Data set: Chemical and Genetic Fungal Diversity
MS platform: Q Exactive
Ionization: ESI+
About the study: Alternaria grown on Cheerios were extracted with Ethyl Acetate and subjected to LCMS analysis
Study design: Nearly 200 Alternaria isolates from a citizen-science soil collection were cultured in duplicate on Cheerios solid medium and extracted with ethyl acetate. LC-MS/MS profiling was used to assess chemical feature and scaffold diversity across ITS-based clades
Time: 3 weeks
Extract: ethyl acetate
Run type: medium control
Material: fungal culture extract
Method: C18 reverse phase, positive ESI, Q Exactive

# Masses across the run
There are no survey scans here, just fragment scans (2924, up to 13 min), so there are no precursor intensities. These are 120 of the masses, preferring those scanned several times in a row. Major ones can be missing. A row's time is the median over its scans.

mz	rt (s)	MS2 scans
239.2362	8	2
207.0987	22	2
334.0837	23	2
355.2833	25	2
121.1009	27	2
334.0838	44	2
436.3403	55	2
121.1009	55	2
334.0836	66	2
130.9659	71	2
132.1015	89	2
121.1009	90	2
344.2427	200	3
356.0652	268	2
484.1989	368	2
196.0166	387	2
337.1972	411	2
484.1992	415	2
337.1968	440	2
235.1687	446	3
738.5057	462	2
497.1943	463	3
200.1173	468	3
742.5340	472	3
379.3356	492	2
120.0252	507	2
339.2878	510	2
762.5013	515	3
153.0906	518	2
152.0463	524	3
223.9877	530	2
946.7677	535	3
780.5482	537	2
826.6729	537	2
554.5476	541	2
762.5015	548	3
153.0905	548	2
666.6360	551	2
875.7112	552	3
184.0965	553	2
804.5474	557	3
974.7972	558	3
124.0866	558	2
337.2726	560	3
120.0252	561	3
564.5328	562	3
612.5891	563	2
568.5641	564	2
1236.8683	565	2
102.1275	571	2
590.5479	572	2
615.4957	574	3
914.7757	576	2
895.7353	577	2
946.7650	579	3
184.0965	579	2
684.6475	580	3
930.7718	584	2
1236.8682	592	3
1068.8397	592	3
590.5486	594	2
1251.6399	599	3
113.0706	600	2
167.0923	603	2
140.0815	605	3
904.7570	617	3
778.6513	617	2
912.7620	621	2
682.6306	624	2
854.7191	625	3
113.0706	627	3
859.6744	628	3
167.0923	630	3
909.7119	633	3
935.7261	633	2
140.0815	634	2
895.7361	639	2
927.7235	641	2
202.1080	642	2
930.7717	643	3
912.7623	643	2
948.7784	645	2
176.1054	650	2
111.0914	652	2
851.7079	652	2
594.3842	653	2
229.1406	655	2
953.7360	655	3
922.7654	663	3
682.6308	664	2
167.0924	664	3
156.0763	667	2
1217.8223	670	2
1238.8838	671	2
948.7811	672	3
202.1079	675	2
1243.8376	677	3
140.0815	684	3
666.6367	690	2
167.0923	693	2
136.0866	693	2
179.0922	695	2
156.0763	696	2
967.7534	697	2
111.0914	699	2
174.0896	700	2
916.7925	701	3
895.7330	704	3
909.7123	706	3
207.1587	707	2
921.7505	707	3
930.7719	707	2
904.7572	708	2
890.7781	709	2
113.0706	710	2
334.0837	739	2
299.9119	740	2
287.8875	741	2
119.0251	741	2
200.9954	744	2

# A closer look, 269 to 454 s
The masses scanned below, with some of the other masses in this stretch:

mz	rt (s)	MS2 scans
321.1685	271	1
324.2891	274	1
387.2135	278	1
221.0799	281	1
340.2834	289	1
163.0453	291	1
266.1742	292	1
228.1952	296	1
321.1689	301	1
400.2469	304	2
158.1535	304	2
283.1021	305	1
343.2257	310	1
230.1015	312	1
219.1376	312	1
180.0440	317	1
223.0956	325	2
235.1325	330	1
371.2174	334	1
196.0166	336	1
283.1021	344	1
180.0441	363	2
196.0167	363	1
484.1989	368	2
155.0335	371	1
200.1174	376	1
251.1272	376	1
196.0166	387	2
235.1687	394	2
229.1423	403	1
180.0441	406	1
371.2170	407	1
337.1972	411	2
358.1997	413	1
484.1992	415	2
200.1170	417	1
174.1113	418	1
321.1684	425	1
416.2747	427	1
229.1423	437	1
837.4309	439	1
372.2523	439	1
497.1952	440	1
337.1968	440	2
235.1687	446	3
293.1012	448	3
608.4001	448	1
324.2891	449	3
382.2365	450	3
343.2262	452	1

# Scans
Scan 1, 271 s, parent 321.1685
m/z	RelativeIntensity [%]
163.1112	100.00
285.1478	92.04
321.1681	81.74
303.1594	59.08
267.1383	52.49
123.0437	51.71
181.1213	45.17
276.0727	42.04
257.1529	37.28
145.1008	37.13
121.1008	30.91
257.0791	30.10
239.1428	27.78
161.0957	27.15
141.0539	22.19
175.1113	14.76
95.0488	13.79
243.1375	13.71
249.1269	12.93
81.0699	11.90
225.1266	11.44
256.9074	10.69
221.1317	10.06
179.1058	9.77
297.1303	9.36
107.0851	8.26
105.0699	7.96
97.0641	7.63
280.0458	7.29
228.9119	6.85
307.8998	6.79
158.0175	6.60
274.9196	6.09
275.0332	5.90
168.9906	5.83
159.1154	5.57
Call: Likely formula C18H24O5 ([M+H]+, ion C18H25O5+). Estimated probability 0.93.
Fragment ions: m/z 81.0699 C6H9+; m/z 95.0488 C6H7O+; m/z 97.0641 C6H9O+; m/z 105.0699 C8H9+; m/z 107.0851 C8H11+; m/z 121.1008 C9H13+; m/z 123.0437 C7H7O2+; m/z 141.0539 C7H9O3+; m/z 145.1008 C11H13+; m/z 161.0957 C11H13O+; m/z 163.1112 C11H15O+; m/z 175.1113 C12H15O+; m/z 179.1058 C11H15O2+; m/z 181.1213 C11H17O2+; m/z 221.1317 C17H17+; m/z 225.1266 C16H17O+; m/z 239.1428 C17H19O+; m/z 243.1375 C16H19O2+ (loss of C2H6O3); m/z 249.1269 C18H17O+; m/z 257.1529 C17H21O2+ (loss of CH2O2 + H2O); m/z 285.1478 C18H21O3+ (loss of 2 H2O); m/z 303.1594 C18H23O4+ (loss of H2O); m/z 321.1681 C18H25O5+ (precursor)
Candidates for C18H24O5 [M+H]+, with the chance of each: CC12CCC3C(CCC4(O)C(O)C(=O)C=CC34O)C1CCC2=O: 0.04; Tricycloalternarene L, CC(CCC(=O)O)C1=CCC2(C)OC3=C(CC12)C(=O)CCC3O: 0.03; Tricycloalternarene a, CC(CCC(=O)O)C1=CCC2(C)OC3=C(CC12)C(=O)C(O)CC3: 0.03; none of these: 0.90

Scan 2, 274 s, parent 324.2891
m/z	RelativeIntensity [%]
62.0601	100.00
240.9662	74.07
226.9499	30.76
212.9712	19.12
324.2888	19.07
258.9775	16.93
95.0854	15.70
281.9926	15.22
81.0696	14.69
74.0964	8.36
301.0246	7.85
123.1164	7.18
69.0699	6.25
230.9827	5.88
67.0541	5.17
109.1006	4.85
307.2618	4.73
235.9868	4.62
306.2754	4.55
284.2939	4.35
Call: [M+H]+ of NAE 18:2, C20H37NO2 (rule-based lipid annotation).
Fragment ions: m/z 62.0601 C2H8NO+; m/z 67.0541 C5H7+; m/z 69.0699 C5H9+; m/z 74.0964 C4H12N+; m/z 81.0696 C6H9+; m/z 95.0854 C7H11+; m/z 109.1006 C8H13+; m/z 123.1164 C9H15+; m/z 307.2618 C20H35O2+ (loss of NH3); m/z 324.2888 C20H38NO2+ (precursor)

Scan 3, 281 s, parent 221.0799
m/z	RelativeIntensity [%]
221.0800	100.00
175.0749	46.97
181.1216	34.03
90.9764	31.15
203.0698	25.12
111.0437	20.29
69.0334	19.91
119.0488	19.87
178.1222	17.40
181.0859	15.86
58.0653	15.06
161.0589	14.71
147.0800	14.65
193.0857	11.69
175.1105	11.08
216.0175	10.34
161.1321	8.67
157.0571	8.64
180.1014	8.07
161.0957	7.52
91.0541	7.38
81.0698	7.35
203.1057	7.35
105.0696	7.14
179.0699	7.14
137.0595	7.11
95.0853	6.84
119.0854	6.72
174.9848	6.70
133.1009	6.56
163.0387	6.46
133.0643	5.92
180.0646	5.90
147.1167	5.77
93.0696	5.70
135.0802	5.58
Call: Composition C12H13O4+; not identified further. Estimated probability 1.00.
Fragment ions: m/z 69.0334 C4H5O+; m/z 81.0698 C6H9+; m/z 91.0541 C7H7+; m/z 93.0696 C7H9+; m/z 105.0696 C8H9+; m/z 111.0437 C6H7O2+; m/z 119.0488 C8H7O+; m/z 119.0854 C9H11+; m/z 133.0643 C9H9O+ (loss of C3H4O3); m/z 133.1009 C10H13+ (loss of C2O4); m/z 135.0802 C9H11O+ (loss of C3H2O3); m/z 137.0595 C8H9O2+ (loss of C4H4O2); m/z 147.0800 C10H11O+ (loss of C2H2O3); m/z 161.0589 C10H9O2+ (loss of C2H4O2); m/z 163.0387 C9H7O3+ (loss of C3H6O); m/z 175.0749 C11H11O2+ (loss of CH2O2); m/z 179.0699 C10H11O3+ (loss of C2H2O); m/z 193.0857 C11H13O3+ (loss of CO); m/z 203.0698 C12H11O3+ (loss of H2O); m/z 221.0800 C12H13O4+ (precursor)

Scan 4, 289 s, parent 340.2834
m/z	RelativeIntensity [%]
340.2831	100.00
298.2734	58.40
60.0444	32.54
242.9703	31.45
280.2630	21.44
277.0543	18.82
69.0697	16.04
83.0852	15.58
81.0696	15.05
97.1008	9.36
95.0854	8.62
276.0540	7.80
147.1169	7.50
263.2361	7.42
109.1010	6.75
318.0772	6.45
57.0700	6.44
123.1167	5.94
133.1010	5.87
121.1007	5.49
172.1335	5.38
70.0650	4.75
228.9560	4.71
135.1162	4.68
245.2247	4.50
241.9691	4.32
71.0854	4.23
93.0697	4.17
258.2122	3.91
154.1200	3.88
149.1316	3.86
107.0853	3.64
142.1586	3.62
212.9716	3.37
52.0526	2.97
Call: Composition C20H38NO3+; not identified further. Estimated probability 1.00.
Fragment ions: m/z 57.0700 C4H9+; m/z 60.0444 C2H6NO+; m/z 69.0697 C5H9+; m/z 70.0650 C4H8N+; m/z 71.0854 C5H11+; m/z 81.0696 C6H9+; m/z 83.0852 C6H11+; m/z 93.0697 C7H9+; m/z 95.0854 C7H11+; m/z 97.1008 C7H13+; m/z 107.0853 C8H11+; m/z 109.1010 C8H13+; m/z 121.1007 C9H13+; m/z 123.1167 C9H15+; m/z 133.1010 C10H13+; m/z 135.1162 C10H15+; m/z 142.1586 C9H20N+; m/z 147.1169 C11H15+; m/z 149.1316 C11H17+; m/z 172.1335 C9H18NO2+; m/z 263.2361 C18H31O+ (loss of C2H7NO2); m/z 280.2630 C18H34NO+ (loss of C2H4O2); m/z 298.2734 C18H36NO2+ (loss of C2H2O); m/z 340.2831 C20H38NO3+ (precursor)

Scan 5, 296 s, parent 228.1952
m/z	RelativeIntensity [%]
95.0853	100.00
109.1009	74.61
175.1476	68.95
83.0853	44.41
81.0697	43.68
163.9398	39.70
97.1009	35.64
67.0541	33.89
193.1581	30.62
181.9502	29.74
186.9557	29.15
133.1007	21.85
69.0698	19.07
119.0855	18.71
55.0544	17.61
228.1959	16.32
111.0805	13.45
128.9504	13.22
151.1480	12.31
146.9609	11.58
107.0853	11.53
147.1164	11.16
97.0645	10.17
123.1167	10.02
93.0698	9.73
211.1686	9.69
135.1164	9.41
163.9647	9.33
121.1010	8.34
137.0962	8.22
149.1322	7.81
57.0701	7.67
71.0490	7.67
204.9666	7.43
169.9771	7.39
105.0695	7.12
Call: Composition C13H26NO2+; not identified further. Estimated probability 1.00.
Fragment ions: m/z 55.0544 C4H7+; m/z 57.0701 C4H9+; m/z 67.0541 C5H7+; m/z 69.0698 C5H9+; m/z 71.0490 C4H7O+; m/z 81.0697 C6H9+; m/z 83.0853 C6H11+; m/z 93.0698 C7H9+; m/z 95.0853 C7H11+; m/z 97.0645 C6H9O+; m/z 97.1009 C7H13+; m/z 105.0695 C8H9+; m/z 107.0853 C8H11+; m/z 109.1009 C8H13+; m/z 111.0805 C7H11O+; m/z 119.0855 C9H11+; m/z 121.1010 C9H13+; m/z 123.1167 C9H15+; m/z 133.1007 C10H13+; m/z 135.1164 C10H15+; m/z 147.1164 C11H15+; m/z 149.1322 C11H17+; m/z 151.1480 C11H19+ (loss of C2H7NO2); m/z 175.1476 C13H19+ (loss of 2 H2O + NH3); m/z 193.1581 C13H21O+ (loss of H2O + NH3); m/z 211.1686 C13H23O2+ (loss of NH3); m/z 228.1959 C13H26NO2+ (precursor)

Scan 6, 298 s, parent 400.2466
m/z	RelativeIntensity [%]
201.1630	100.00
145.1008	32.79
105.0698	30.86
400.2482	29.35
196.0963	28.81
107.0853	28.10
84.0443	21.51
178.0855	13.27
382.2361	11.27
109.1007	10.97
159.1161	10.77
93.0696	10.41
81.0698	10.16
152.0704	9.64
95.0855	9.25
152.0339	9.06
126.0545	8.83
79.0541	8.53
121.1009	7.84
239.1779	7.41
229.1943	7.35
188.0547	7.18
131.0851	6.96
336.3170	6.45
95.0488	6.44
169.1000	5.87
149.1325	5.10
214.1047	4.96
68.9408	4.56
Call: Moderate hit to Altersetin, C1(=O)C(=C(O)C2(C)C(C=CC=CC)C=CC3CC(C)CCC32)C(O)=NC1C(C)O; C24H33NO4 as [M+H]+. The formula is firmer than the structure. Could also be CC=CC=CC1C=CC2CC(C)CCC2C1(C)C(=O)c1c(O)[nH]c(C(C)O)c1O.
Fragment ions: m/z 79.0541 C6H7+; m/z 81.0698 C6H9+; m/z 84.0443 C4H6NO+; m/z 93.0696 C7H9+; m/z 95.0855 C7H11+; m/z 105.0698 C8H9+; m/z 107.0853 C8H11+; m/z 109.1007 C8H13+; m/z 121.1009 C9H13+; m/z 131.0851 C10H11+; m/z 145.1008 C11H13+; m/z 152.0339 C7H6NO3+; m/z 152.0704 C8H10NO2+; m/z 159.1161 C12H15+; m/z 178.0855 C10H12NO2+; m/z 196.0963 C10H14NO3+; m/z 201.1630 C15H21+; m/z 382.2361 C24H32NO3+ (loss of H2O); m/z 400.2482 C24H34NO4+ (precursor)

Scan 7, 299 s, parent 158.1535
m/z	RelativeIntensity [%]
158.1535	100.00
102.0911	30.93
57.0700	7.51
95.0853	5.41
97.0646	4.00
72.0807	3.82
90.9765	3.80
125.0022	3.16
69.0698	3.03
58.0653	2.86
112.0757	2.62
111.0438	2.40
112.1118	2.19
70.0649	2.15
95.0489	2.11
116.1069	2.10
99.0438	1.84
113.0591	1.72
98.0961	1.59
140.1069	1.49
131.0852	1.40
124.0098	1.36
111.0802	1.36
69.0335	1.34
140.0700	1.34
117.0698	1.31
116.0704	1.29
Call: Likely formula C9H19NO ([M+H]+, ion C9H20NO+). Estimated probability 0.91.
Fragment ions: m/z 57.0700 C4H9+; m/z 58.0653 C3H8N+; m/z 69.0335 C4H5O+; m/z 69.0698 C5H9+ (loss of C4H11NO); m/z 70.0649 C4H8N+ (loss of C5H12O); m/z 72.0807 C4H10N+ (loss of C5H10O); m/z 95.0853 C7H11+; m/z 98.0961 C6H12N+ (loss of C3H8O); m/z 102.0911 C5H12NO+ (loss of C4H8); m/z 112.1118 C7H14N+ (loss of C2H6O); m/z 116.1069 C6H14NO+ (loss of C3H6); m/z 158.1535 C9H20NO+ (precursor)

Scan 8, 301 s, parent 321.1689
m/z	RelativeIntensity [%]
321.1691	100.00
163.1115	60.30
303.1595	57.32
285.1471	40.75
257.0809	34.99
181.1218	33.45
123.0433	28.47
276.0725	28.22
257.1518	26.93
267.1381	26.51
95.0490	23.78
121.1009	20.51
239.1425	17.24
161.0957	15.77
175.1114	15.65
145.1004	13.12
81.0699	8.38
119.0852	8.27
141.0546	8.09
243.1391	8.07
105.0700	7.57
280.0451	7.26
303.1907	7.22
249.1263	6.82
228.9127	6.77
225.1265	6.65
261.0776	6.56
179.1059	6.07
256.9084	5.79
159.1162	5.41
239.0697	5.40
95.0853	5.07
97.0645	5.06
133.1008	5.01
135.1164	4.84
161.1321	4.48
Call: Likely formula C18H24O5 ([M+H]+, ion C18H25O5+). Estimated probability 0.92.
Fragment ions: m/z 81.0699 C6H9+; m/z 95.0490 C6H7O+; m/z 95.0853 C7H11+; m/z 97.0645 C6H9O+; m/z 105.0700 C8H9+; m/z 119.0852 C9H11+; m/z 121.1009 C9H13+; m/z 123.0433 C7H7O2+; m/z 133.1008 C10H13+; m/z 135.1164 C10H15+; m/z 141.0546 C7H9O3+; m/z 145.1004 C11H13+; m/z 159.1162 C12H15+; m/z 161.0957 C11H13O+; m/z 161.1321 C12H17+; m/z 163.1115 C11H15O+; m/z 175.1114 C12H15O+; m/z 179.1059 C11H15O2+; m/z 181.1218 C11H17O2+; m/z 225.1265 C16H17O+; m/z 239.1425 C17H19O+; m/z 249.1263 C18H17O+; m/z 267.1381 C18H19O2+ (loss of 3 H2O); m/z 285.1471 C18H21O3+ (loss of 2 H2O); m/z 321.1691 C18H25O5+ (precursor)
Candidates for C18H24O5 [M+H]+, with the chance of each: CC12CCC3C(CCC4(O)C(O)C(=O)C=CC34O)C1CCC2=O: 0.04; Tricycloalternarene L, CC(CCC(=O)O)C1=CCC2(C)OC3=C(CC12)C(=O)CCC3O: 0.03; Tricycloalternarene a, CC(CCC(=O)O)C1=CCC2(C)OC3=C(CC12)C(=O)C(O)CC3: 0.03; none of these: 0.90

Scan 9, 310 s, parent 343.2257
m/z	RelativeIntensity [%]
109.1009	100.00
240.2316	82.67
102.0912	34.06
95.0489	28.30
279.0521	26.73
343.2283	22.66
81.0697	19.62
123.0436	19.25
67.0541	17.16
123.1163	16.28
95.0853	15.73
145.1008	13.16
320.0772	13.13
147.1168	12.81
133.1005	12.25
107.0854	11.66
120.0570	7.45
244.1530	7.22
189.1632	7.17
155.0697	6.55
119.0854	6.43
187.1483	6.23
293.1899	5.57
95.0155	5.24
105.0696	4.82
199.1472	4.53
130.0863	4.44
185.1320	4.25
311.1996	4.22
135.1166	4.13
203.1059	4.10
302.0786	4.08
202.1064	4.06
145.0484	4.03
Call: Composition C22H31O3+; not identified further. Estimated probability 0.96.
Fragment ions: m/z 67.0541 C5H7+; m/z 81.0697 C6H9+; m/z 95.0489 C6H7O+; m/z 95.0853 C7H11+; m/z 105.0696 C8H9+; m/z 107.0854 C8H11+; m/z 109.1009 C8H13+; m/z 119.0854 C9H11+; m/z 123.0436 C7H7O2+; m/z 123.1163 C9H15+; m/z 133.1005 C10H13+; m/z 135.1166 C10H15+; m/z 145.1008 C11H13+; m/z 147.1168 C11H15+; m/z 155.0697 C8H11O3+; m/z 185.1320 C14H17+; m/z 187.1483 C14H19+; m/z 189.1632 C14H21+; m/z 199.1472 C15H19+; m/z 203.1059 C13H15O2+; m/z 293.1899 C21H25O+; m/z 311.1996 C21H27O2+ (loss of CH4O); m/z 343.2283 C22H31O3+ (precursor)

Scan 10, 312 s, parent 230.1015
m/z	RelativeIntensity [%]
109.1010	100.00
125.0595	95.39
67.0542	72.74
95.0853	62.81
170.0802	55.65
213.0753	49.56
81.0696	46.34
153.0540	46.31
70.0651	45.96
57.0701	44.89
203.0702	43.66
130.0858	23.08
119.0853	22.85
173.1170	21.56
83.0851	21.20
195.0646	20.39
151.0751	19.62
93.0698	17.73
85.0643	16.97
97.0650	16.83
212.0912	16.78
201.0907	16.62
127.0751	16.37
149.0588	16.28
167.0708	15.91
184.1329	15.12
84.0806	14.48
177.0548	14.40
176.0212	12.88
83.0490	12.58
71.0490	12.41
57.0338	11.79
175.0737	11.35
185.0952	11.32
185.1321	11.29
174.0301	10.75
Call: Composition C10H16NO5+; not identified further. Estimated probability 1.00.
Fragment ions: m/z 57.0338 C3H5O+; m/z 57.0701 C4H9+; m/z 67.0542 C5H7+; m/z 71.0490 C4H7O+; m/z 81.0696 C6H9+; m/z 83.0490 C5H7O+; m/z 83.0851 C6H11+; m/z 85.0643 C5H9O+; m/z 93.0698 C7H9+; m/z 95.0853 C7H11+; m/z 97.0650 C6H9O+; m/z 109.1010 C8H13+; m/z 119.0853 C9H11+; m/z 125.0595 C7H9O2+; m/z 127.0751 C7H11O2+; m/z 149.0588 C9H9O2+; m/z 151.0751 C9H11O2+ (loss of CH5NO3); m/z 153.0540 C8H9O3+ (loss of C2H7NO2); m/z 170.0802 C8H12NO3+ (loss of C2H4O2); m/z 177.0548 C10H9O3+ (loss of 2 H2O + NH3); m/z 195.0646 C10H11O4+ (loss of H2O + NH3); m/z 212.0912 C10H14NO4+ (loss of H2O); m/z 213.0753 C10H13O5+ (loss of NH3)

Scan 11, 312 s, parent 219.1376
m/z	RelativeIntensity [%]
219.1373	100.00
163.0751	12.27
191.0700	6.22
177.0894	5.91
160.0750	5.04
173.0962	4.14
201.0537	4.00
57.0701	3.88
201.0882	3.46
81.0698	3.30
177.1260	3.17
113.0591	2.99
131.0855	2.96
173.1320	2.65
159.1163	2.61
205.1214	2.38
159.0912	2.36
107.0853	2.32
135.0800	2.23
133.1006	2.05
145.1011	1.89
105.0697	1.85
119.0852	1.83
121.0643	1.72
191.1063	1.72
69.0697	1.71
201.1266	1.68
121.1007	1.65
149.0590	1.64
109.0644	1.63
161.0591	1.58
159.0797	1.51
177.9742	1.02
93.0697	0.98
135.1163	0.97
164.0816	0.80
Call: Composition C14H19O2+; not identified further. Estimated probability 0.93.
Fragment ions: m/z 57.0701 C4H9+; m/z 69.0697 C5H9+; m/z 81.0698 C6H9+; m/z 93.0697 C7H9+; m/z 105.0697 C8H9+; m/z 107.0853 C8H11+; m/z 109.0644 C7H9O+; m/z 113.0591 C6H9O2+; m/z 119.0852 C9H11+; m/z 121.0643 C8H9O+ (loss of C6H10O); m/z 121.1007 C9H13+ (loss of C5H6O2); m/z 131.0855 C10H11+ (loss of C4H8O2); m/z 133.1006 C10H13+ (loss of C4H6O2); m/z 135.0800 C9H11O+ (loss of C5H8O); m/z 135.1163 C10H15+ (loss of C4H4O2); m/z 145.1011 C11H13+ (loss of C3H6O2); m/z 149.0590 C9H9O2+ (loss of C5H10); m/z 159.0797 C11H11O+ (loss of C3H8O); m/z 159.1163 C12H15+ (loss of C2H4O2); m/z 161.0591 C10H9O2+ (loss of C4H10); m/z 163.0751 C10H11O2+ (loss of C4H8); m/z 173.0962 C12H13O+ (loss of C2H6O); m/z 173.1320 C13H17+ (loss of CH2O2); m/z 177.1260 C12H17O+ (loss of C2H2O); m/z 191.1063 C12H15O2+ (loss of C2H4); m/z 201.1266 C14H17O+ (loss of H2O); m/z 205.1214 C13H17O2+ (loss of CH2); m/z 219.1373 C14H19O2+ (precursor)

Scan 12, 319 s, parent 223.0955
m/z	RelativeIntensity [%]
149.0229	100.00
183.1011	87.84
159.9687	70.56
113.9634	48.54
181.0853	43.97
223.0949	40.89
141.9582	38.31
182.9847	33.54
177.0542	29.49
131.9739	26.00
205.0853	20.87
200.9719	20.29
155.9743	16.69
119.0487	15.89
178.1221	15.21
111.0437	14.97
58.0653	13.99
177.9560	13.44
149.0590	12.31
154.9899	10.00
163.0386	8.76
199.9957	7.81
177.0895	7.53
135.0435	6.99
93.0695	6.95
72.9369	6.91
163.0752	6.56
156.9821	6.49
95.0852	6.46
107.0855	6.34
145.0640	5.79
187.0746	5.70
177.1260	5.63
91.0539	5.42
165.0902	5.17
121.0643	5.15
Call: Likely formula C12H14O4 ([M+H]+, ion C12H15O4+). Estimated probability 0.97.
Fragment ions: m/z 91.0539 C7H7+; m/z 93.0695 C7H9+; m/z 95.0852 C7H11+; m/z 107.0855 C8H11+; m/z 111.0437 C6H7O2+; m/z 119.0487 C8H7O+; m/z 121.0643 C8H9O+; m/z 135.0435 C8H7O2+ (loss of C4H8O2); m/z 145.0640 C10H9O+ (loss of C2H6O3); m/z 149.0229 C8H5O3+ (loss of C4H10O); m/z 149.0590 C9H9O2+ (loss of C3H6O2); m/z 163.0386 C9H7O3+ (loss of C3H8O); m/z 163.0752 C10H11O2+ (loss of C2H4O2); m/z 165.0902 C10H13O2+ (loss of C2H2O2); m/z 177.0542 C10H9O3+ (loss of C2H6O); m/z 177.0895 C11H13O2+ (loss of CH2O2); m/z 181.0853 C10H13O3+ (loss of C2H2O); m/z 187.0746 C12H11O2+ (loss of 2 H2O); m/z 205.0853 C12H13O3+ (loss of H2O); m/z 223.0949 C12H15O4+ (precursor)

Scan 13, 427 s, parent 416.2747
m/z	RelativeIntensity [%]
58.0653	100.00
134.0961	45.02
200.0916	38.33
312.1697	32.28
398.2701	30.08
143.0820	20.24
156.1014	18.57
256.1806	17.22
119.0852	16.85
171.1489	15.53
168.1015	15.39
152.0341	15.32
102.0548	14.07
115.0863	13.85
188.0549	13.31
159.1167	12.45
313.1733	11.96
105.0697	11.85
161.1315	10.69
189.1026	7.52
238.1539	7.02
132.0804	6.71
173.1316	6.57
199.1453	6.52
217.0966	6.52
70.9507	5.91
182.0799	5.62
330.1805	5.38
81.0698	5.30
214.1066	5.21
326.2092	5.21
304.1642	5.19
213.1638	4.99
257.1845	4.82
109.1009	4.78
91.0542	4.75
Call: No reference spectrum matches. Candidate ion formulas, none certain: C18H43NO7P+, score 0.09. Low-mass fragments fit 173.1316 C13H17+, 171.1489 C9H19N2O+, 161.1315 C12H17+, 159.1167 C12H15+, 156.1014 C8H14NO2+, 134.0961 C9H12N+, 132.0804 C9H10N+, 119.0852 C9H11+, 115.0863 C5H11N2O+, 105.0697 C8H9+, 102.0548 C4H8NO2+, 81.0698 C6H9+, 58.0653 C3H8N+.

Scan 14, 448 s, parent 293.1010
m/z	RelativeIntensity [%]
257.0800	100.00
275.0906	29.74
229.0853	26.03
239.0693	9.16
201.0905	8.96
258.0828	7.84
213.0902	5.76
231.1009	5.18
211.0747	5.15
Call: Neutral formula C15H16O6 ([M+H]+); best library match Altenuene, SMILES COc1cc(O)c2c(c1)C1=CC(O)C(O)CC1(C)OC2=O.
Fragment ions: m/z 201.0905 C13H13O2+ (loss of C2H4O4); m/z 211.0747 C14H11O2+; m/z 213.0902 C14H13O2+ (loss of CH4O4); m/z 229.0853 C14H13O3+ (loss of CH2O2 + H2O); m/z 231.1009 C14H15O3+ (loss of CH2O3); m/z 239.0693 C15H11O3+ (loss of 3 H2O); m/z 257.0800 C15H13O4+ (loss of 2 H2O); m/z 275.0906 C15H15O5+ (loss of H2O)

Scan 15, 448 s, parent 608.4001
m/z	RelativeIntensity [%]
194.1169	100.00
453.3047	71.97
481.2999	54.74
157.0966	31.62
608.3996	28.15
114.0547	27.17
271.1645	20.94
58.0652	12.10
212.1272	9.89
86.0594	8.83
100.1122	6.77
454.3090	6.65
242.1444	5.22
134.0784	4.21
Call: Likely formula C31H53N5O7 ([M+H]+, ion C31H54N5O7+). Estimated probability 0.97.
Fragment ions: m/z 58.0652 C3H8N+; m/z 86.0594 C4H8NO+; m/z 100.1122 C6H14N+; m/z 114.0547 C5H8NO2+; m/z 157.0966 C7H13N2O2+; m/z 194.1169 C11H16NO2+; m/z 212.1272 C11H18NO3+; m/z 242.1444 C6H20N5O5+; m/z 271.1645 C13H23N2O4+; m/z 453.3047 C23H41N4O5+; m/z 481.2999 C24H41N4O6+; m/z 608.3996 C31H54N5O7+ (precursor)
Candidates for C31H53N5O7 [M+H]+, with the chance of each: CCC(C)C1NC(=O)C2CCCN2C(=O)C(C(C)CC)OC(=O)CCNC(=O)C(C)N(C)C(=O)C(C(C)CC)N(C)C1=O: 0.07; CCC(C)C1N=C(O)C2CCCN2C(=O)C(CC(C)C)OC(=O)CCN=C(O)C(C)N(C)C(=O)C(C(C)CC)N(C)C1=O: 0.06; none of these: 0.87

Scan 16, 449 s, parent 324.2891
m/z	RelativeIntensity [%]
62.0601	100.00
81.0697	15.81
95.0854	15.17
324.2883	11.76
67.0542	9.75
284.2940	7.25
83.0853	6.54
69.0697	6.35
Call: Lipid NAE 18:2 (C20H37NO2, [M+H]+); chains and positions are not fixed. Estimated probability 0.98.
Fragment ions: m/z 62.0601 C2H8NO+; m/z 67.0542 C5H7+; m/z 69.0697 C5H9+; m/z 81.0697 C6H9+; m/z 83.0853 C6H11+; m/z 95.0854 C7H11+; m/z 324.2883 C20H38NO2+ (precursor)

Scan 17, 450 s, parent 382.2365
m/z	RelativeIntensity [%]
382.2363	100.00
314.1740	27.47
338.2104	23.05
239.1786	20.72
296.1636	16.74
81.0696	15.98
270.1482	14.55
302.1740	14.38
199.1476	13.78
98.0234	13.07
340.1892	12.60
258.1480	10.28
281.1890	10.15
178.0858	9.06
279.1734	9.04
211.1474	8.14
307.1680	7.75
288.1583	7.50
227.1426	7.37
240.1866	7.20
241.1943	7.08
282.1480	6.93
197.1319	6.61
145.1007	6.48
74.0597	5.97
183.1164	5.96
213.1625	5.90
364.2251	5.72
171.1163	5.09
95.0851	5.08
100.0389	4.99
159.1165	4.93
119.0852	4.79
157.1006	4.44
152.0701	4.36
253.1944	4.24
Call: Composition C24H32NO3+; not identified further. Estimated probability 1.00.
Fragment ions: m/z 74.0597 C3H8NO+; m/z 81.0696 C6H9+; m/z 95.0851 C7H11+; m/z 98.0234 C4H4NO2+; m/z 100.0389 C4H6NO2+; m/z 119.0852 C9H11+; m/z 145.1007 C11H13+; m/z 152.0701 C8H10NO2+; m/z 157.1006 C12H13+; m/z 159.1165 C12H15+; m/z 171.1163 C13H15+; m/z 178.0858 C10H12NO2+; m/z 183.1164 C14H15+; m/z 197.1319 C15H17+; m/z 199.1476 C15H19+; m/z 211.1474 C16H19+; m/z 213.1625 C16H21+; m/z 227.1426 C16H19O+; m/z 239.1786 C18H23+; m/z 240.1866 C18H24+•; m/z 241.1943 C18H25+; m/z 253.1944 C19H25+; m/z 258.1480 C16H20NO2+; m/z 270.1482 C17H20NO2+; m/z 279.1734 C20H23O+; m/z 281.1890 C20H25O+; m/z 282.1480 C18H20NO2+; m/z 288.1583 C17H22NO3+ (loss of C7H10); m/z 296.1636 C19H22NO2+ (loss of C5H10O); m/z 302.1740 C18H24NO3+ (loss of C6H8); m/z 307.1680 C21H23O2+ (loss of C3H9NO); m/z 314.1740 C19H24NO3+ (loss of C5H8); m/z 338.2104 C22H28NO2+ (loss of C2H4O); m/z 340.1892 C21H26NO3+ (loss of C3H6); m/z 364.2251 C24H30NO2+ (loss of H2O); m/z 382.2363 C24H32NO3+ (precursor)

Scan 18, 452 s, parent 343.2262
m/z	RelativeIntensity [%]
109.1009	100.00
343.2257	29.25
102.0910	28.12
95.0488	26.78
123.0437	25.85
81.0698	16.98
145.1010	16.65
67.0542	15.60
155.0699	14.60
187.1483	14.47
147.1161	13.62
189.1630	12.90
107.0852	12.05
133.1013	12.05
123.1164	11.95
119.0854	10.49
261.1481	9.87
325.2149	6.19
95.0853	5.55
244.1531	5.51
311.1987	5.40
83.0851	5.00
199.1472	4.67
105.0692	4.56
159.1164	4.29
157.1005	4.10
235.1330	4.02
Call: Composition C22H31O3+; not identified further. Estimated probability 1.00.
Fragment ions: m/z 67.0542 C5H7+; m/z 81.0698 C6H9+; m/z 83.0851 C6H11+; m/z 95.0488 C6H7O+; m/z 95.0853 C7H11+; m/z 105.0692 C8H9+; m/z 107.0852 C8H11+; m/z 109.1009 C8H13+; m/z 119.0854 C9H11+; m/z 123.0437 C7H7O2+; m/z 123.1164 C9H15+; m/z 133.1013 C10H13+; m/z 145.1010 C11H13+; m/z 147.1161 C11H15+; m/z 155.0699 C8H11O3+; m/z 157.1005 C12H13+; m/z 159.1164 C12H15+; m/z 187.1483 C14H19+; m/z 189.1630 C14H21+; m/z 199.1472 C15H19+; m/z 235.1330 C14H19O3+; m/z 261.1481 C16H21O3+ (loss of C6H10); m/z 311.1987 C21H27O2+ (loss of CH4O); m/z 325.2149 C22H29O2+ (loss of H2O); m/z 343.2257 C22H31O3+ (precursor)

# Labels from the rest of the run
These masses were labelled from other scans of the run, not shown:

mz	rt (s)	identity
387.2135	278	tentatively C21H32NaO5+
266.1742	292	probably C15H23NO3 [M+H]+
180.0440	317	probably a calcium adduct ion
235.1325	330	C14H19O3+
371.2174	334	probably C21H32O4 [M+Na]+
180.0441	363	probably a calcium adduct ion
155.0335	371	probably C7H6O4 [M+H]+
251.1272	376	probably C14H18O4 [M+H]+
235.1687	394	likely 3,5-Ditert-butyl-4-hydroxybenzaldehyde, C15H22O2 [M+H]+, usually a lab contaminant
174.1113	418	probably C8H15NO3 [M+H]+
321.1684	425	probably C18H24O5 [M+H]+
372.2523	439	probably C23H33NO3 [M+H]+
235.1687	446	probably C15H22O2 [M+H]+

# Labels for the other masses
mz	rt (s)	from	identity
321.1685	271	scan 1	probably C18H24O5 [M+H]+
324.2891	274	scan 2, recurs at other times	NAE 18:2, C20H37NO2 [M+H]+ (perhaps background, or a peak's tail)
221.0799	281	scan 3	C12H13O4+
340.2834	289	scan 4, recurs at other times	C20H38NO3+ (perhaps background, or a peak's tail)
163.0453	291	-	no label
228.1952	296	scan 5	C13H26NO2+
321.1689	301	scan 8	probably C18H24O5 [M+H]+
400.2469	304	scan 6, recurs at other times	tentatively Altersetin or an isomer, C24H33NO4 [M+H]+ (perhaps background, or a peak's tail)
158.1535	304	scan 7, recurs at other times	probably C9H19NO [M+H]+ (perhaps background, or a peak's tail)
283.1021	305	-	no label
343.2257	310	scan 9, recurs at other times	C22H31O3+ (perhaps background, or a peak's tail)
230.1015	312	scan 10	C10H16NO5+
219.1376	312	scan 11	C14H19O2+
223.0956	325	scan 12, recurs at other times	probably C12H14O4 [M+H]+ (perhaps background, or a peak's tail)
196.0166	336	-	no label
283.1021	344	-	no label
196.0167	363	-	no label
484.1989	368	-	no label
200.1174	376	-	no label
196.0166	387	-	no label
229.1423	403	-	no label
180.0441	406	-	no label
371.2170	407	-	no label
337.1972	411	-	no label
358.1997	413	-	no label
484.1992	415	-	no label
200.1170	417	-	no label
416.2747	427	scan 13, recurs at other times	no label (perhaps background, or a peak's tail)
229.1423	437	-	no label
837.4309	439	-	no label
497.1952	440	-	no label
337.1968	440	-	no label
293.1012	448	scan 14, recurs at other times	putatively Altenuene, C15H16O6 [M+H]+ (perhaps background, or a peak's tail)
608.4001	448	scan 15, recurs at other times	probably C31H53N5O7 [M+H]+ (perhaps background, or a peak's tail)
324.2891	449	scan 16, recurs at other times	NAE 18:2, C20H37NO2 [M+H]+ (perhaps background, or a peak's tail)
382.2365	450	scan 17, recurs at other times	C24H32NO3+ (perhaps background, or a peak's tail)
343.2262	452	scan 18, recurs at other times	C22H31O3+ (perhaps background, or a peak's tail)